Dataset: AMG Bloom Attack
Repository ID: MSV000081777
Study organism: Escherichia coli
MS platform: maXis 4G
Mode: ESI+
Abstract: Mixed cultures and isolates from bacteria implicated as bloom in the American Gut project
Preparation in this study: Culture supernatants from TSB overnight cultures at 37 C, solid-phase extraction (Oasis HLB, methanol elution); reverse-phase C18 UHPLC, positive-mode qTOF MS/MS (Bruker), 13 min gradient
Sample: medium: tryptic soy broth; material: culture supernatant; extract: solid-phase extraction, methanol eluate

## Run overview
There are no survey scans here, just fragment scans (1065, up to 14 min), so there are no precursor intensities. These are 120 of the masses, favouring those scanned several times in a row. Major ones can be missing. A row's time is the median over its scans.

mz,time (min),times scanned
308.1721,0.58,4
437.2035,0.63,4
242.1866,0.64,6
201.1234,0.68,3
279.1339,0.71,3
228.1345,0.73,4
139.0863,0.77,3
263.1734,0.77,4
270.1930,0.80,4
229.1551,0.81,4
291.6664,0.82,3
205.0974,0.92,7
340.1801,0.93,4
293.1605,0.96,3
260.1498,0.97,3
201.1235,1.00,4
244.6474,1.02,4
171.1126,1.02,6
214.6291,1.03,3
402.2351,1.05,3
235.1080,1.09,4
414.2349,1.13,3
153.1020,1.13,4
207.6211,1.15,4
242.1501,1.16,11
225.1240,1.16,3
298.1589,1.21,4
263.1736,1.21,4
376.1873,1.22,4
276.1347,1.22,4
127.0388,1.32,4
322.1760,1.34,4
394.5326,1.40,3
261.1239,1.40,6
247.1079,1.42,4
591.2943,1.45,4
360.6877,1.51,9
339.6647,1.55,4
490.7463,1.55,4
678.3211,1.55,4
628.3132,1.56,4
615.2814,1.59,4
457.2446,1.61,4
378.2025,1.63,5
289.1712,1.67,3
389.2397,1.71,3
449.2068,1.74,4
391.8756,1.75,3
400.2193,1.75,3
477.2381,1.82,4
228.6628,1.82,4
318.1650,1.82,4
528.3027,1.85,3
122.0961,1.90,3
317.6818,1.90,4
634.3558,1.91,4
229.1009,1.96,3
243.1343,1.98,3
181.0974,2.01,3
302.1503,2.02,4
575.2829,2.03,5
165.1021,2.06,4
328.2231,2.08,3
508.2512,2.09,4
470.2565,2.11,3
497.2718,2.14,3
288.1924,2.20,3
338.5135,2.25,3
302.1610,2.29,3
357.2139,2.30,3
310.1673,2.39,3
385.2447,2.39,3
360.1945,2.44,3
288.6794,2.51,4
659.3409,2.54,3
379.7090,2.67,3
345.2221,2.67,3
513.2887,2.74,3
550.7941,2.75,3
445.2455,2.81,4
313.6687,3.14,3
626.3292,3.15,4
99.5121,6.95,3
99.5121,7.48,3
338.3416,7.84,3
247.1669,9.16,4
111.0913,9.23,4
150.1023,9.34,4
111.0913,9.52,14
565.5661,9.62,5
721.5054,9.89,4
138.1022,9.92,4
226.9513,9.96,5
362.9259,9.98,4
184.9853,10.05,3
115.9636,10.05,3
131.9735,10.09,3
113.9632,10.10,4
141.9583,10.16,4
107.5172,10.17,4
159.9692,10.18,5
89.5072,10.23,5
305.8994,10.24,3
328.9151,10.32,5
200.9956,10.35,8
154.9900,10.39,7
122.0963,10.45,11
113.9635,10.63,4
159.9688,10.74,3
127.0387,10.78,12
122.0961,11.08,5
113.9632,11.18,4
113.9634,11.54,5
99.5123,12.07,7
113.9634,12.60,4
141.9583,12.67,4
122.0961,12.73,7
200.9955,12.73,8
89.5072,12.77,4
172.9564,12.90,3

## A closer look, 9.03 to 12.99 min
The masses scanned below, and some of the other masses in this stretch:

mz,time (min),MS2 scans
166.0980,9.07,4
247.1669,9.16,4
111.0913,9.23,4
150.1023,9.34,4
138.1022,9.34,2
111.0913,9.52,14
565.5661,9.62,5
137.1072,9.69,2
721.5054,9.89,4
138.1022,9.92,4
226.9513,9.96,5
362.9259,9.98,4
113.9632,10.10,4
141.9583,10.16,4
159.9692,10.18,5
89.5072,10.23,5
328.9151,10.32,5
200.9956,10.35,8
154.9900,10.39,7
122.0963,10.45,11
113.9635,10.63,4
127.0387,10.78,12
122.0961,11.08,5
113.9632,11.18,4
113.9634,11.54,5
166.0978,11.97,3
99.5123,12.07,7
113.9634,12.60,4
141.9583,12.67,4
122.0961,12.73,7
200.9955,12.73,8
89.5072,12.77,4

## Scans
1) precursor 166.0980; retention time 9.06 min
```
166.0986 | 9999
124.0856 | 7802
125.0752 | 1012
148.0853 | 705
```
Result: Ion C8H12N3O+, likely [M+H]+ of C8H11N3O; structure open.
Peak formulas, by exact mass: m/z 166.0986 precursor; m/z 148.0853 C8H10N3+ loss of H2O; m/z 124.0856 C6H10N3+ loss of C2H2O
Structure candidates for C8H11N3O [M+H]+, most likely first: N-(4,6-dimethylpyrimidin-2-yl)acetamide, CC(=O)Nc1nc(C)cc(C)n1 5%; N-(2,5-dimethylpyrimidin-4-yl)acetamide, CC(=O)Nc1nc(C)ncc1C (in silico) 5%; none of these 90%

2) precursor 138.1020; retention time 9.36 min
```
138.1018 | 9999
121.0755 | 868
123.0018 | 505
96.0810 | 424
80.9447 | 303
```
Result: Ion C7H12N3+, likely [M+H]+ of C7H11N3; structure open.
Peak formulas, by exact mass: m/z 138.1018 precursor; m/z 121.0755 C7H9N2+ loss of NH3; m/z 96.0810 C6H10N+ loss of CH2N2
Structure candidates for C7H11N3 [M+H]+, most likely first: 3-(2-iminoethylidene)penta-1,4-diene-1,5-diamine, N=CC=C(C=CN)C=CN 9%; (2-aminophenyl)methanediamine, Nc1ccccc1C(N)N 5%; 1,5-dimethylpyrrole-2-carboximidamide, Cc1ccc(C(=N)N)n1C 5%; none of these 81%

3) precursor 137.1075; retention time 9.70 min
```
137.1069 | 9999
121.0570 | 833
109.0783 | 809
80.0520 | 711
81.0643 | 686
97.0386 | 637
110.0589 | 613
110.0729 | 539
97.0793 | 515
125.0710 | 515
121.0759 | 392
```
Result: Tentative composition C8H13N2+.

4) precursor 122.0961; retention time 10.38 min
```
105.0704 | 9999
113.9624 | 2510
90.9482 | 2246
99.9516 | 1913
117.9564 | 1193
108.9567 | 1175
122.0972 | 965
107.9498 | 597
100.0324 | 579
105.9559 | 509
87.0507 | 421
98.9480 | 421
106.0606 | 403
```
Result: The ion is C8H12N+.
Peak formulas, by exact mass: m/z 122.0972 precursor; m/z 105.0704 C8H9+ loss of NH3

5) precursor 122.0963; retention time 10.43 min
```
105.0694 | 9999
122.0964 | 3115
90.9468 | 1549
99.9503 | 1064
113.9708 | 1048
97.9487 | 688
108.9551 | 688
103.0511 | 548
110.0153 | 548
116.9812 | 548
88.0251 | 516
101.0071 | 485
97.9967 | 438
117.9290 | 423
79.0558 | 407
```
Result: The ion is C8H12N+. Class: Benzene and substituted derivatives.
Peak formulas, by exact mass: m/z 122.0964 precursor; m/z 105.0694 C8H9+ loss of NH3

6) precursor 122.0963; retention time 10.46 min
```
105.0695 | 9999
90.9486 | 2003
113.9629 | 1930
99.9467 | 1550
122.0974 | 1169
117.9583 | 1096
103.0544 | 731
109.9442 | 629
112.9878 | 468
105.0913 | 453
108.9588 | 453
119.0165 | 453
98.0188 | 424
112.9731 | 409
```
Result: The ion is C8H12N+.
Peak formulas, by exact mass: m/z 122.0974 precursor; m/z 105.0695 C8H9+ loss of NH3

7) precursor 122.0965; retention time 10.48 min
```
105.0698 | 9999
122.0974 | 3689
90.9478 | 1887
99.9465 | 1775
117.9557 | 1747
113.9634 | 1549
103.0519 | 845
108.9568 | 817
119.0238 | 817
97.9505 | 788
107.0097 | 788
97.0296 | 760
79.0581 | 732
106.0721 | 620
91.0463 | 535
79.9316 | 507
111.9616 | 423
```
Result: The ion is C8H12N+.
Peak formulas, by exact mass: m/z 122.0974 precursor; m/z 105.0698 C8H9+ loss of NH3

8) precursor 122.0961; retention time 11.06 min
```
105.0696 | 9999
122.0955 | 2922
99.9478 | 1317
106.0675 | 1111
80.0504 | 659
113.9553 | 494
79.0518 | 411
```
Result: The ion is C8H12N+.
Peak formulas, by exact mass: m/z 122.0955 precursor; m/z 105.0696 C8H9+ loss of NH3; m/z 80.0504 C5H6N+ loss of C3H6

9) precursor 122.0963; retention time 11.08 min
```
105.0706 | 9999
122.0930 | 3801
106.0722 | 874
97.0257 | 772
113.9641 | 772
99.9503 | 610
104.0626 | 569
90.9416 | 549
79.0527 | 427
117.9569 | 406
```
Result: The ion is C8H12N+.
Peak formulas, by exact mass: m/z 105.0706 C8H9+ loss of NH3; m/z 79.0527 C6H7+ loss of C2H5N

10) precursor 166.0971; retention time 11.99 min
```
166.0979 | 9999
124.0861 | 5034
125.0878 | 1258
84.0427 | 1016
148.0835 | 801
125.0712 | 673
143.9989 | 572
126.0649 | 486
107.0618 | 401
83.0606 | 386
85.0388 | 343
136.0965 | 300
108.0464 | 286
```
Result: Ion C8H12N3O+, likely [M+H]+ of C8H11N3O; structure open.
Peak formulas, by exact mass: m/z 166.0979 precursor; m/z 126.0649 C5H8N3O+ loss of C3H4; m/z 125.0712 C6H9N2O+ loss of C2H3N; m/z 124.0861 C6H10N3+ loss of C2H2O; m/z 85.0388 C3H5N2O+ loss of C5H7N; m/z 84.0427 C4H6NO+ loss of C4H6N2; m/z 83.0606 C4H7N2+ loss of C4H5NO
Structure candidates for C8H11N3O [M+H]+, most likely first: N-(4,6-dimethylpyrimidin-2-yl)acetamide, CC(=O)Nc1nc(C)cc(C)n1 5%; N-(2,5-dimethylpyrimidin-4-yl)acetamide, CC(=O)Nc1nc(C)ncc1C (in silico) 5%; none of these 90%

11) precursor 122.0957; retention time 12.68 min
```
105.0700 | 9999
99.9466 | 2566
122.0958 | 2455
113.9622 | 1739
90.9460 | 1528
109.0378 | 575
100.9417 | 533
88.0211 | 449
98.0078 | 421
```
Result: The ion is C8H12N+. Class: Benzene and substituted derivatives.
Peak formulas, by exact mass: m/z 122.0958 precursor; m/z 105.0700 C8H9+ loss of NH3

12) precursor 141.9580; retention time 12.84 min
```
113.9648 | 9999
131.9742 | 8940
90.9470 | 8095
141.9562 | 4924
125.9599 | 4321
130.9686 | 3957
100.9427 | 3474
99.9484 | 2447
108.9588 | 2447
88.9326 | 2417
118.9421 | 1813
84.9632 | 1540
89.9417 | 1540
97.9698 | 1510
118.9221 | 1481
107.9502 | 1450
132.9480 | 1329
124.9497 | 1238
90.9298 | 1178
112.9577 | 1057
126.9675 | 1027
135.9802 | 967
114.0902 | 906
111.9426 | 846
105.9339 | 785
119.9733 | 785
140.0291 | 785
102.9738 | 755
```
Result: Likely inorganic or metal-containing ion.

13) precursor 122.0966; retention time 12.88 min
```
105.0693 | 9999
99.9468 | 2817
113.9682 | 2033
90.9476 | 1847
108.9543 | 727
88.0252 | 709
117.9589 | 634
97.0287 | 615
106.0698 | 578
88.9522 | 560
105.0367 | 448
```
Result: The ion is C8H12N+.
Peak formulas, by exact mass: m/z 105.0693 C8H9+ loss of NH3

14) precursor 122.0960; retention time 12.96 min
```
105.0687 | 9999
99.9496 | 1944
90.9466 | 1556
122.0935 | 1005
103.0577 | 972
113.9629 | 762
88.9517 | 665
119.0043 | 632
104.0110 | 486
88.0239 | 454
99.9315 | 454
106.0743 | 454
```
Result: The ion is C8H12N+.
Peak formulas, by exact mass: m/z 105.0687 C8H9+ loss of NH3

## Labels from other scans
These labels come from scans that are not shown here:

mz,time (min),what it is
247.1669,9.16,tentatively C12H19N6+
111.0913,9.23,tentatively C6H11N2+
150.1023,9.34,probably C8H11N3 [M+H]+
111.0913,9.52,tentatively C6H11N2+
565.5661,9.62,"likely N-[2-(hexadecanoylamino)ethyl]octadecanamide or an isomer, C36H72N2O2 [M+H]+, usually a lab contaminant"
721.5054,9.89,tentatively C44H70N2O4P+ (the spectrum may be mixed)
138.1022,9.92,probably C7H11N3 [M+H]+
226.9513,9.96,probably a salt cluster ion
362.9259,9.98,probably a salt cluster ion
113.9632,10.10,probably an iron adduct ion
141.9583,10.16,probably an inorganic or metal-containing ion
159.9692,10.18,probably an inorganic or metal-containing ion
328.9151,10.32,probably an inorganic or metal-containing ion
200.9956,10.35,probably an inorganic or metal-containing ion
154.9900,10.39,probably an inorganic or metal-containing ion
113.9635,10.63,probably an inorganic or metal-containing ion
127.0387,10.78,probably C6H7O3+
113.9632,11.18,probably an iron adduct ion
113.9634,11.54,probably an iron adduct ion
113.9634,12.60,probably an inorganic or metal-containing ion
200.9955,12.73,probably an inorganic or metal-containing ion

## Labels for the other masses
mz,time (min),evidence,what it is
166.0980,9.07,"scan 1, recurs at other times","probably C8H11N3O [M+H]+ (perhaps background, or a peak's tail)"
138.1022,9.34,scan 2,probably C7H11N3 [M+H]+
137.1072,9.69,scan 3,tentatively C8H13N2+
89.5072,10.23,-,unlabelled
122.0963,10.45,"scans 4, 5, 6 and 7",C8H12N+
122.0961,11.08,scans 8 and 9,C8H12N+
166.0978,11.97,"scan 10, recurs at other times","probably C8H11N3O [M+H]+ (perhaps background, or a peak's tail)"
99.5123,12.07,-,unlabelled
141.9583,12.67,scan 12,probably an inorganic or metal-containing ion
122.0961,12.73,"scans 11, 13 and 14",C8H12N+
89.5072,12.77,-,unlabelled